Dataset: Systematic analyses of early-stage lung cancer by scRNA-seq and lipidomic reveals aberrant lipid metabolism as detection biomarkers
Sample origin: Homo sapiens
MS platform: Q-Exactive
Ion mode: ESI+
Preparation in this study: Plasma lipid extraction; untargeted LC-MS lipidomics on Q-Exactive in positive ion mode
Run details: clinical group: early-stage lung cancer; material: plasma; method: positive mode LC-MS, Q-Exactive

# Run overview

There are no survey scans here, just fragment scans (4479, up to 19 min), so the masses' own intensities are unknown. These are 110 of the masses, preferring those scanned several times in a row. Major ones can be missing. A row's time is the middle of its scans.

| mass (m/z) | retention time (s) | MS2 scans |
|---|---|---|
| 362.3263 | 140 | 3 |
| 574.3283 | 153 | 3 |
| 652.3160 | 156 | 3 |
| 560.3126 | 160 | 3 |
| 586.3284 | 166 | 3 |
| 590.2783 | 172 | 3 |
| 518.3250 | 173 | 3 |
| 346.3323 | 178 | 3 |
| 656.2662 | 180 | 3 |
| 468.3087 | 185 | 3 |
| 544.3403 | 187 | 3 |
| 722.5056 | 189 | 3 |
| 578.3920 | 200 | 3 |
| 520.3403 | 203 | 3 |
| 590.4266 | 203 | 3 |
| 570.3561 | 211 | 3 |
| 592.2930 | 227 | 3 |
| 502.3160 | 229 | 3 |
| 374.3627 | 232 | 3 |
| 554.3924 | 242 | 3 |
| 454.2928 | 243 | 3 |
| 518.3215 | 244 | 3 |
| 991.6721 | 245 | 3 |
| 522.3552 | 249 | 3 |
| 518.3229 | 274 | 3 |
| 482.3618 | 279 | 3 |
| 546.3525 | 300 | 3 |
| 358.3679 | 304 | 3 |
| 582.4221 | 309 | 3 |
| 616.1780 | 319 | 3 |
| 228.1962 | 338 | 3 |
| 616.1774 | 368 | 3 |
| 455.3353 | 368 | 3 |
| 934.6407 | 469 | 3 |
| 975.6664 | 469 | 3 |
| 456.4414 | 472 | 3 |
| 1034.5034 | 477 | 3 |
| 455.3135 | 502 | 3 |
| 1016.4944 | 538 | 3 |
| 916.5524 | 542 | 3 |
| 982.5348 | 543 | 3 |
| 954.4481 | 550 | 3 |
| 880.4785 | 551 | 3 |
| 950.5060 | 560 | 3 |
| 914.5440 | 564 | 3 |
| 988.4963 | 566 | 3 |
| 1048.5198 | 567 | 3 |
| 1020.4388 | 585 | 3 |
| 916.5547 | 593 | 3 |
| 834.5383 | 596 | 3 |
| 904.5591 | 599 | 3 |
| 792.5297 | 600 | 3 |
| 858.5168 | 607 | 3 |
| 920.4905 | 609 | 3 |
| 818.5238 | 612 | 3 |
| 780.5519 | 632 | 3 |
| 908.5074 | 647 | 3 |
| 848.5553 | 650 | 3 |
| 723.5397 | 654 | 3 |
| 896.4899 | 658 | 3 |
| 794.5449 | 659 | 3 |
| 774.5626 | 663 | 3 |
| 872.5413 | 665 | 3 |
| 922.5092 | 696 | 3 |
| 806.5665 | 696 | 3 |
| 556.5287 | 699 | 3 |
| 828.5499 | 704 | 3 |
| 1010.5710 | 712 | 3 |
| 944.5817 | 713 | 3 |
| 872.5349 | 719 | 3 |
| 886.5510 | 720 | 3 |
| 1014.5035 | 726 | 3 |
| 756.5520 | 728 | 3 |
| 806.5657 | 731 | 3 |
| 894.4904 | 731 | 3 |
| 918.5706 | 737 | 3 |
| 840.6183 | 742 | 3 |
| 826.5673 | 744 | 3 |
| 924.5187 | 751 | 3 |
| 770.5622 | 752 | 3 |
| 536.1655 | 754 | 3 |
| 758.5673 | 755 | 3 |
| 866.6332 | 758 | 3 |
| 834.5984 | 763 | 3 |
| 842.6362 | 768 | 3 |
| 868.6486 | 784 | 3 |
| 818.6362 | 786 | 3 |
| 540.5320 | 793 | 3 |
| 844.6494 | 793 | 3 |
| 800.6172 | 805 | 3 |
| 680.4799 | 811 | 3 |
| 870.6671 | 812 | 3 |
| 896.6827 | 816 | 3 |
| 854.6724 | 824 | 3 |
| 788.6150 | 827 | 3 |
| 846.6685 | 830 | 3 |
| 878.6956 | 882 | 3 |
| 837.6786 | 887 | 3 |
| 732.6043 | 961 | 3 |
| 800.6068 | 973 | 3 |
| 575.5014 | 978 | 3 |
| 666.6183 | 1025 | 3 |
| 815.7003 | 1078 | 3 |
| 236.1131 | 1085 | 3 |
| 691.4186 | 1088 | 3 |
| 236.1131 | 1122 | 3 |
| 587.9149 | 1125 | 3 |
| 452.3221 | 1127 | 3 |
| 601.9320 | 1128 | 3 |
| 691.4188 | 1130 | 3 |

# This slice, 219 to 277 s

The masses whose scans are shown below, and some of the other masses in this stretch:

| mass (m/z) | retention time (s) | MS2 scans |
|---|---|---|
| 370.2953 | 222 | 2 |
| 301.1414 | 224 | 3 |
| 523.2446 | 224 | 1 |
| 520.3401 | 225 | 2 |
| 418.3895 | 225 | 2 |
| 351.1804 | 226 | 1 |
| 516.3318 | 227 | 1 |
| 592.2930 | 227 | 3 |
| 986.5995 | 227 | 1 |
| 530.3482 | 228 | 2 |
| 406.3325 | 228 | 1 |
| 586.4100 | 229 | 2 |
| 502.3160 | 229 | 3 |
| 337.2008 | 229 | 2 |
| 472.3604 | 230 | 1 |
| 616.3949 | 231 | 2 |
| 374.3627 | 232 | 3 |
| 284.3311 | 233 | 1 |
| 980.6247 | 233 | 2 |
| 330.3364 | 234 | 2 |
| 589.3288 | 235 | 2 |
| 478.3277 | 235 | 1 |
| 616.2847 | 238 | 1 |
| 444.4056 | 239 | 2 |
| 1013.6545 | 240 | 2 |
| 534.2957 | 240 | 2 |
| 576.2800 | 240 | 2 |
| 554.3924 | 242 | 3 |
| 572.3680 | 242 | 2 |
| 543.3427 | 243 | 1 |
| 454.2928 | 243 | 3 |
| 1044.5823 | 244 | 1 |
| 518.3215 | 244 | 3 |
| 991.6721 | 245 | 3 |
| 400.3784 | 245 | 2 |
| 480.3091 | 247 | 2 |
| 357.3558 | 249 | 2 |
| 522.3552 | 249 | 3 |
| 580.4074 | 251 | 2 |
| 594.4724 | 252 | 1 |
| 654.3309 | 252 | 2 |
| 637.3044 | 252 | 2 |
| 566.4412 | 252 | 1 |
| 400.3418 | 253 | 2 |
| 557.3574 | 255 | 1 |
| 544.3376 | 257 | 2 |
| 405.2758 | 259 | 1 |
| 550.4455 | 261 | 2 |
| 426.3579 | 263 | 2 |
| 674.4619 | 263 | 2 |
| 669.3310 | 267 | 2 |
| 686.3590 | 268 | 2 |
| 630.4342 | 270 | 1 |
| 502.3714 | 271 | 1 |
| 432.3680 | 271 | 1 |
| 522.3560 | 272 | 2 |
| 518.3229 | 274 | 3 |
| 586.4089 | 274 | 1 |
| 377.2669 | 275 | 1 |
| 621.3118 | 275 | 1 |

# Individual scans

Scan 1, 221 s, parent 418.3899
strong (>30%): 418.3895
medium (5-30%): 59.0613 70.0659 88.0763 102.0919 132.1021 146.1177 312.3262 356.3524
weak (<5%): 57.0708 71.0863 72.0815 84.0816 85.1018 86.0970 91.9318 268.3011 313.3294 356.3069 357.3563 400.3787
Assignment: [M+H]+ of C24H51NO4; probably CCCCCCCCCCCCCCCCN(CCOCCO)CCOCCO or a near isomer. (p = 0.75).
Peak formulas, by exact mass: 57.0708: C4H9+ | 70.0659: C4H8N+ | 71.0863: C5H11+ | 72.0815: C4H10N+ | 85.1018: C6H13+ | 86.0970: C5H12N+ | 88.0763: C4H10NO+ | 102.0919: C5H12NO+ | 132.1021: C6H14NO2+ | 146.1177: C7H16NO2+ | 268.3011: C18H38N+ | 312.3262: C20H42NO+ | 356.3524: C22H46NO2+ (C2H6O2 lost) | 400.3787: C24H50NO3+ (H2O lost) | 418.3895: C24H52NO4+ precursor

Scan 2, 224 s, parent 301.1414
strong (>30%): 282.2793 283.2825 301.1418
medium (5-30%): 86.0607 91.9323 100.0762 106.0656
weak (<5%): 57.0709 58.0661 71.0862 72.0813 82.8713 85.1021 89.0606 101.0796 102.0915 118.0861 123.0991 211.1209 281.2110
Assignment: By mass alone: 106.0656 C7H8N+, 86.0607 C4H8NO+. No confident formula. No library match.

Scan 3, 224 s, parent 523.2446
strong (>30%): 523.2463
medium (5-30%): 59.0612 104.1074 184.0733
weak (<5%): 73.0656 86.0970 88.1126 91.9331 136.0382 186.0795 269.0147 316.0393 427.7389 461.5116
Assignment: By mass alone: 104.1074 C5H14NO+, 88.1126 C5H14N+, 86.0970 C5H12N+, 59.0612 C2H7N2+. Often a marker: 104.1074 (choline); isomers are possible. No confident formula. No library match.

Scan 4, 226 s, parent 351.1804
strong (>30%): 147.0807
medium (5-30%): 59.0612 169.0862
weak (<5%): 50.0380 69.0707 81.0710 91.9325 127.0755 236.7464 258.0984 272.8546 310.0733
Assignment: By mass alone: 59.0612 C2H7N2+. Formula candidates: C20H23N4O2+, score 0.19. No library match.

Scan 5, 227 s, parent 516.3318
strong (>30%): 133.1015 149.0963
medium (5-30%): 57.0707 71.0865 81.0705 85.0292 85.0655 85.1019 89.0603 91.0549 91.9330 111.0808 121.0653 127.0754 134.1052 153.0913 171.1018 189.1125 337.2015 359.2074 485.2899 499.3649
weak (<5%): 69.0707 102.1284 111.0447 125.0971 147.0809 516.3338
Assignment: Ion formula probably C30H46NO6+. (p = 0.52).
Possible structures for C30H42O6 [M+NH4]+ (probability): CCCCc1ccc(C2OC(CCC)C3OC(c4ccc(CCC)cc4)OC(C(O)CO)C3O2)cc1 (in silico), p=0.07 | CCCCc1ccc(C2OC(C(O)CO)C3OC(c4ccc(CCC)cc4)OC(CCC)C3O2)cc1 (in silico), p=0.04 | other, p=0.89
Peak formulas, by exact mass: 57.0707: C4H9+ | 69.0707: C5H9+ | 71.0865: C5H11+ | 81.0705: C6H9+ | 85.0292: C4H5O2+ | 85.0655: C5H9O+ | 85.1019: C6H13+ | 91.0549: C7H7+ | 111.0447: C6H7O2+ | 111.0808: C7H11O+ | 121.0653: C8H9O+ | 127.0754: C7H11O2+ | 133.1015: C10H13+ | 149.0963: C10H13O+ | 153.0913: C9H13O2+ | 171.1018: C9H15O3+ | 189.1125: C9H17O4+ | 337.2015: C19H29O5+ | 485.2899: C29H41O6+ (CH5N lost) | 516.3338: C30H46NO6+ precursor

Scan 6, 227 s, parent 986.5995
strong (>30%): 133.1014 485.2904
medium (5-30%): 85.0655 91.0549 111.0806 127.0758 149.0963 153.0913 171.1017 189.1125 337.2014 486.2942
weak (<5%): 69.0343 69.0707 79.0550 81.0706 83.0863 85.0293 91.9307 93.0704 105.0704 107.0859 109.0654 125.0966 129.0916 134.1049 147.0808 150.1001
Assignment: Likely CCCc1ccc(C2OC(C(O)CO)C3OC(c4ccc(CCC)cc4)OC(CCC)C3O2)cc1 (C29H40O6, [2M+NH4]+). (p = 0.75). Class: Benzene and substituted derivatives. Another ion of the same compound would help confirm this.
Peak formulas, by exact mass: 69.0343: C4H5O+ | 85.0655: C5H9O+ | 91.0549: C7H7+ benzyl/tropylium | 111.0806: C7H11O+ | 127.0758: C7H11O2+ | 133.1014: C10H13+ | 149.0963: C10H13O+ | 153.0913: C9H13O2+ | 171.1017: C9H15O3+ | 189.1125: C9H17O4+ | 337.2014: C19H29O5+ | 485.2904: C29H41O6+

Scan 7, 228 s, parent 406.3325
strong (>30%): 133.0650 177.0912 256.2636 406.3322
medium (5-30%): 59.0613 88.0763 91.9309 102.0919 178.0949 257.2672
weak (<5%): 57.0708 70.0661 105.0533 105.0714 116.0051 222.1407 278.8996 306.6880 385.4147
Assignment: Ion formula probably C25H44NO3+. Another ion of the same compound would help confirm this. (p = 0.81).
Peak formulas, by exact mass: 57.0708: C4H9+ | 70.0661: C4H8N+ | 88.0763: C4H10NO+ | 102.0919: C5H12NO+ | 105.0714: C8H9+ | 133.0650: C9H9O+ | 177.0912: C11H13O2+ | 256.2636: C16H34NO+ | 406.3322: C25H44NO3+ precursor

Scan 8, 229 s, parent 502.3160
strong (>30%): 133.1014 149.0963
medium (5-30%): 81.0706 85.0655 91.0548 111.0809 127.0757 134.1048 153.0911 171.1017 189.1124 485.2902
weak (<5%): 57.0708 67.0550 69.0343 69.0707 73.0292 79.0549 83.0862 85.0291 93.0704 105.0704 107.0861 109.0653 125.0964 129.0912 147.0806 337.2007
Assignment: Comes out with scan 6, and together they fit one molecule, C29H40O6, as [2M+NH4]+ there and [M+NH4]+ here. Level 3: C29H40O6 | [M+NH4]+ | CCCc1ccc(C2OC(C(O)CO)C3OC(c4ccc(CCC)cc4)OC(CCC)C3O2)cc1 or isomer.
Peak formulas, by exact mass: 79.0549: C6H7+ | 85.0655: C5H9O+ | 91.0548: C7H7+ | 105.0704: C8H9+ | 109.0653: C7H9O+ | 133.1014: C10H13+ | 147.0806: C10H11O+ | 149.0963: C10H13O+ | 153.0911: C9H13O2+ | 171.1017: C9H15O3+ | 189.1124: C9H17O4+ | 485.2902: C29H41O6+ (NH3 lost)

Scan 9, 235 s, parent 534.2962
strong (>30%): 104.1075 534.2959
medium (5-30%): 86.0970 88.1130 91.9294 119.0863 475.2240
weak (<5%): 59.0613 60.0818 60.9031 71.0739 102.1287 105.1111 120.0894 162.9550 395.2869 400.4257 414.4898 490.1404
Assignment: Likely the lipid LPC 16:0 (C24H50NO7P, [M+K]+). (p = 0.83).
Peak formulas, by exact mass: 86.0970: C5H12N+ | 88.1130: C5H14N+ | 104.1075: C5H14NO+ | 119.0863: C9H11+ | 475.2240: C21H41KO7P+ (C3H9N lost) | 534.2959: C24H50KNO7P+ precursor

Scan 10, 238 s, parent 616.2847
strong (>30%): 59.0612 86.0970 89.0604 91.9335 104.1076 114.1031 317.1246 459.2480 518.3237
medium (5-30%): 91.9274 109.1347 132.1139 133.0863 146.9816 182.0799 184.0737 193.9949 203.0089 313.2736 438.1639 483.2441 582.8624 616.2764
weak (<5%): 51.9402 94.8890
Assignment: By mass alone: 132.1139 C5H14N3O+, 104.1076 C5H14NO+, 89.0604 C4H9O2+, 86.0970 C5H12N+, 59.0612 C2H7N2+. Often a marker: 104.1076 (choline), 89.0604 (polyethylene glycol unit); isomers are possible. No confident formula. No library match.

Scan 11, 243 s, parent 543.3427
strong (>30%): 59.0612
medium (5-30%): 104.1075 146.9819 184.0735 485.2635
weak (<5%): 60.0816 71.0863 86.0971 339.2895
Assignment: By mass alone: 104.1075 C5H14NO+, 59.0612 C2H7N2+. Often a marker: 104.1075 (choline); isomers are possible. Formula candidates: C31H47N2O6+, score 0.44. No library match.

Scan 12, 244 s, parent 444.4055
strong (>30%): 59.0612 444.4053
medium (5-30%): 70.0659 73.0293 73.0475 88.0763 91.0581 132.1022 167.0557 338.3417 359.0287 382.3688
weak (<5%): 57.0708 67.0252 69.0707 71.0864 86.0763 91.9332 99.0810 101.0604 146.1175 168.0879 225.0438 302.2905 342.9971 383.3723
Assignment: By mass alone: 88.0763 C4H10NO+, 73.0293 C3H5O2+, 70.0659 C4H8N+, 59.0612 C2H7N2+. No confident formula. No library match.

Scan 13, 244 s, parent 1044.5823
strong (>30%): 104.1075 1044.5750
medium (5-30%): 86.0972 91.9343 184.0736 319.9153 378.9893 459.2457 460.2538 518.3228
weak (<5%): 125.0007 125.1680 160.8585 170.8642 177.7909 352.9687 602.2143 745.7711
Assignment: By mass alone: 104.1075 C5H14NO+, 86.0972 C5H12N+. Often a marker: 104.1075 (choline); isomers are possible. No confident formula. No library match.

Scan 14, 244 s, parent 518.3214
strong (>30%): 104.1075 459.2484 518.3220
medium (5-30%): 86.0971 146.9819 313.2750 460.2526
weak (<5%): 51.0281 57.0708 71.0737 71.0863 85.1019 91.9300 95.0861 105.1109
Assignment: Elutes with scan 9, and together they fit one molecule, C24H50NO7P, as [M+K]+ there and [M+Na]+ here. C24H50NO7P, seen as [M+Na]+: LPC 16:0. Branching and the place of the chain on the backbone are not determined.
Peak formulas, by exact mass: 57.0708: C4H9+ | 71.0863: C5H11+ | 86.0971: C5H12N+ | 95.0861: C7H11+ | 104.1075: C5H14NO+ | 146.9819: C2H5NaO4P+ | 313.2750: C19H37O3+ | 459.2484: C21H41NaO7P+ (C3H9N lost) | 518.3220: C24H50NNaO7P+ precursor

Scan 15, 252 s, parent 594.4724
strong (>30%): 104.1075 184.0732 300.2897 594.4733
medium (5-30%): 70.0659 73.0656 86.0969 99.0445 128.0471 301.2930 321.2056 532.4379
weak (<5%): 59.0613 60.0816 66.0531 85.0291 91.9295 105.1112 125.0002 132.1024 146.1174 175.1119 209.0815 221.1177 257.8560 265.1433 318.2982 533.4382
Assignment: By mass alone: 104.1075 C5H14NO+, 86.0969 C5H12N+, 85.0291 C4H5O2+, 70.0659 C4H8N+, 59.0613 C2H7N2+. Often a marker: 104.1075 (choline), 70.0659 (proline immonium); isomers are possible. No confident formula. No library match.

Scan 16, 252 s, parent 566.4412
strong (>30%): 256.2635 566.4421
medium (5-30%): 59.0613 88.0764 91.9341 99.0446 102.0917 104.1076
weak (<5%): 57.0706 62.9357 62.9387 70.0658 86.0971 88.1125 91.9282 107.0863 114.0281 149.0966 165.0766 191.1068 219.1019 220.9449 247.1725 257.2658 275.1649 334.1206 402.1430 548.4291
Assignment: Tentatively Ropivacaine, CCCN1CCCCC1C(=O)Nc1c(C)cccc1C (C17H26N2O, [2M+NH4]+). Another ion of the same compound would help confirm this. (p = 0.52).
Peak formulas, by exact mass: 59.0613: C2H7N2+ | 88.0764: C4H10NO+ | 99.0446: C5H7O2+ | 102.0917: C5H12NO+ | 104.1076: C5H14NO+ | 149.0966: C10H13O+ | 191.1068: C12H15O2+ | 256.2635: C16H34NO+ | 566.4421: C34H56N5O2+ precursor

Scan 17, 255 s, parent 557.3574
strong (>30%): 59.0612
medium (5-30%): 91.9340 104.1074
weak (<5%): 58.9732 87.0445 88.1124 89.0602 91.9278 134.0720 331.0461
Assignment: By mass alone: 104.1074 C5H14NO+, 59.0612 C2H7N2+. Formula candidates: C32H49N2O6+, score 0.12. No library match.

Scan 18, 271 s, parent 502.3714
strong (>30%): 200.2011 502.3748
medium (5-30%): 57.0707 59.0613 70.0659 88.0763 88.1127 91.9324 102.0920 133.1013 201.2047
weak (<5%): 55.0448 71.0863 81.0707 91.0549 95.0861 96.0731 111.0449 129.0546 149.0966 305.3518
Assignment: By mass alone: 88.1127 C5H14N+, 88.0763 C4H10NO+, 71.0863 C5H11+, 70.0659 C4H8N+, 59.0613 C2H7N2+, 57.0707 C4H9+. Formula candidates: C27H52NO7+, score 0.14. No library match.

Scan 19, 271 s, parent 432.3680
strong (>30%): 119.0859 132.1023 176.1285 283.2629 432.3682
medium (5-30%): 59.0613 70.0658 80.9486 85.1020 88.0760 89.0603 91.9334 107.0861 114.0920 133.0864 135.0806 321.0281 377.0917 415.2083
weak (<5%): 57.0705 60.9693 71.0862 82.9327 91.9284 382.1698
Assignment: C24H50NO5+; most likely C24H49NO5 as [M+H]+. No structure assigned. (p = 0.73).
Possible structures for C24H49NO5 [M+H]+ (probability): CCCCCCCCCCCCCCCC(=O)OCCN(CCO)CCOCCO (in silico), p=0.13 | CCCCCCCCCCCCCCCC(=O)OCCOCCN(CCO)CCO (in silico), p=0.04 | other, p=0.83
Peak formulas, by exact mass: 57.0705: C4H9+ | 70.0658: C4H8N+ | 71.0862: C5H11+ | 85.1020: C6H13+ | 88.0760: C4H10NO+ | 107.0861: C8H11+ | 114.0920: C6H12NO+ | 119.0859: C9H11+ | 132.1023: C6H14NO2+ | 135.0806: C9H11O+ | 176.1285: C8H18NO3+ | 283.2629: C18H35O2+ | 432.3682: C24H50NO5+ precursor

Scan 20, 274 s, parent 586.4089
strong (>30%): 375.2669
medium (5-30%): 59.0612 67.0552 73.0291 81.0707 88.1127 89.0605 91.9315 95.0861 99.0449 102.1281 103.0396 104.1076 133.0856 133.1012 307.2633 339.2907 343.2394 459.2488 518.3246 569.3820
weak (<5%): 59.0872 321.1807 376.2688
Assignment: By mass alone: 104.1076 C5H14NO+, 103.0396 C4H7O3+, 102.1281 C6H16N+, 95.0861 C7H11+, 89.0605 C4H9O2+, 88.1127 C5H14N+, 81.0707 C6H9+, 73.0291 C3H5O2+, 67.0552 C5H7+, 59.0612 C2H7N2+. Often a marker: 104.1076 (choline), 89.0605 (polyethylene glycol unit); isomers are possible. No confident formula. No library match.

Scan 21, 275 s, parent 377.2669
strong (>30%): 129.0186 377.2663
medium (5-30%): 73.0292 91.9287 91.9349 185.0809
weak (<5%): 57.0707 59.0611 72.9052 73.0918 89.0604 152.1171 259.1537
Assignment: Likely the lipid MG 18:2 (C21H38O4, [M+Na]+). Another ion of the same compound would help confirm this. (p = 0.86).
Peak formulas, by exact mass: 57.0707: C4H9+ | 73.0292: C3H5O2+ | 129.0186: C5H5O4+ | 185.0809: C9H13O4+ | 377.2663: C21H38NaO4+ precursor

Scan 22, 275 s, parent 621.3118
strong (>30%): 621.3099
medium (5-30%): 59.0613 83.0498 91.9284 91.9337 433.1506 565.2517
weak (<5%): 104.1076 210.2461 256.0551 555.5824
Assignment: Losses from the precursor: C4H8 to 565.2517. By mass alone: 104.1076 C5H14NO+, 59.0613 C2H7N2+. Often a marker: 104.1076 (choline); isomers are possible. No confident formula. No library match.

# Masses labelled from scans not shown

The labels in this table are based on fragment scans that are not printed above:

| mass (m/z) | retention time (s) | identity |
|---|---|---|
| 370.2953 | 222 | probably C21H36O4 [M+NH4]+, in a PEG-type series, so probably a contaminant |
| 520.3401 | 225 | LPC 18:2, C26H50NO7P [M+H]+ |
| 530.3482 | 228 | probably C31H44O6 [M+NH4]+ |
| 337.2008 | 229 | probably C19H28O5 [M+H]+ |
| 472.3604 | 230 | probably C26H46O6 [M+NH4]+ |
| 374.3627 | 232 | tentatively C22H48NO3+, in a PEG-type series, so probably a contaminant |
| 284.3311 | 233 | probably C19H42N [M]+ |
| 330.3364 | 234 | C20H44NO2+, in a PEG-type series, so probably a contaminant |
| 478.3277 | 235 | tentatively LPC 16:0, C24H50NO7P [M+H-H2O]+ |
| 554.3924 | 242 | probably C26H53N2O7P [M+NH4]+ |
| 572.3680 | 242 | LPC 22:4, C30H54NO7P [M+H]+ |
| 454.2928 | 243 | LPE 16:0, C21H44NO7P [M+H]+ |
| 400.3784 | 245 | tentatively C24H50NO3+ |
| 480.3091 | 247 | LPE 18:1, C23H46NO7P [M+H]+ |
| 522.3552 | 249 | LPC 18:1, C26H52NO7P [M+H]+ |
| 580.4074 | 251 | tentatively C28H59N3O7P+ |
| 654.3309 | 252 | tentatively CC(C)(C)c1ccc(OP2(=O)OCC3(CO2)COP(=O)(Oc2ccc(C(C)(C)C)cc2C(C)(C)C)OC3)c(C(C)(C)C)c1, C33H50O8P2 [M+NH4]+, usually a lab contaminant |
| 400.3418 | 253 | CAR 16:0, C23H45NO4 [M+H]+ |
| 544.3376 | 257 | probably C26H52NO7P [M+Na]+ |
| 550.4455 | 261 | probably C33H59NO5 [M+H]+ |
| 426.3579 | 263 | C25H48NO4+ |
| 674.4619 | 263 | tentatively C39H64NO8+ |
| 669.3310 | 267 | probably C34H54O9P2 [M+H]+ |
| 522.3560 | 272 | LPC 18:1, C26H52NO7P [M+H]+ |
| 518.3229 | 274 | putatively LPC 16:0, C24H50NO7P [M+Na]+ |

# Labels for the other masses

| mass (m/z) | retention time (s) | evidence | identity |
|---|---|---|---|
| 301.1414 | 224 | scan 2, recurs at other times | unknown (perhaps background, or a peak's tail) |
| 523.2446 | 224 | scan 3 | unknown |
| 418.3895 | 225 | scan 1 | likely CCCCCCCCCCCCCCCCN(CCOCCO)CCOCCO or an isomer, C24H51NO4 [M+H]+, usually a lab contaminant |
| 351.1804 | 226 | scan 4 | unknown |
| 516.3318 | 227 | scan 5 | tentatively C30H46NO6+ |
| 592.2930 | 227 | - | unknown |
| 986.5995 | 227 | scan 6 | likely CCCc1ccc(C2OC(C(O)CO)C3OC(c4ccc(CCC)cc4)OC(CCC)C3O2)cc1, C29H40O6 [2M+NH4]+ |
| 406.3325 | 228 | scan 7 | tentatively C25H44NO3+ |
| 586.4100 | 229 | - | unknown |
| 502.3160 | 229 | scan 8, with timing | probably [M+NH4]+ of the molecule that gives 986.5995 (C29H40O6) |
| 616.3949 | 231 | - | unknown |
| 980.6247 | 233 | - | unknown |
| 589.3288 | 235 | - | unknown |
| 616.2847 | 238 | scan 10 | unknown |
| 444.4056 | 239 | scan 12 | unknown |
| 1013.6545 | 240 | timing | probably [2M+Na]+ of the molecule that gives 518.3215 (putatively LPC 16:0) |
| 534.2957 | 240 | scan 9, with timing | probably [M+K]+ of the molecule that gives 518.3215 (putatively LPC 16:0) |
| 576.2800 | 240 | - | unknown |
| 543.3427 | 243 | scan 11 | unknown |
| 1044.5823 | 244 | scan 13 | unknown |
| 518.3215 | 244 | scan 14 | putatively LPC 16:0, C24H50NO7P [M+Na]+ |
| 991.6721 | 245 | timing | probably [2M+H]+ of the molecule that gives 518.3215 (putatively LPC 16:0) |
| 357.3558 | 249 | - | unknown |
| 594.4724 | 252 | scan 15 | unknown |
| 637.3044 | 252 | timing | probably [M+H]+ of the molecule that gives 654.3309 (C33H50O8P2), usually a lab contaminant |
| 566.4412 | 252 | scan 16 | tentatively Ropivacaine, C17H26N2O [2M+NH4]+ |
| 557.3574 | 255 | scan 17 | unknown |
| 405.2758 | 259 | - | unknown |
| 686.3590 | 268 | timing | probably [M+NH4]+ of the molecule that gives 669.3310 (C34H54O9P2) |
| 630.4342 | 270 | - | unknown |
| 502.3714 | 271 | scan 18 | unknown |
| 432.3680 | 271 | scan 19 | probably C24H49NO5 [M+H]+ |
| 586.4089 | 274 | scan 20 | unknown |
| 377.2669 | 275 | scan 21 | likely MG 18:2, C21H38O4 [M+Na]+ |
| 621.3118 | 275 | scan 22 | unknown |

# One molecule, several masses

- At 227 s, 2 masses probably come from one molecule, likely CCCc1ccc(C2OC(C(O)CO)C3OC(c4ccc(CCC)cc4)OC(CCC)C3O2)cc1 (C29H40O6): 986.5995 [2M+NH4]+ and 502.3160 [M+NH4]+.
- At 244 s, 4 masses probably come from one molecule, putatively LPC 16:0 (C24H50NO7P): 518.3215 [M+Na]+, 534.2957 [M+K]+, 991.6721 [2M+H]+ and 1013.6545 [2M+Na]+.
- At 252 s, 2 masses probably come from one molecule, tentatively CC(C)(C)c1ccc(OP2(=O)OCC3(CO2)COP(=O)(Oc2ccc(C(C)(C)C)cc2C(C)(C)C)OC3)c(C(C)(C)C)c1 (C33H50O8P2), usually a lab contaminant: 654.3309 [M+NH4]+ and 637.3044 [M+H]+.
- At 267 s, 2 masses probably come from one molecule, C34H54O9P2: 669.3310 [M+H]+ and 686.3590 [M+NH4]+.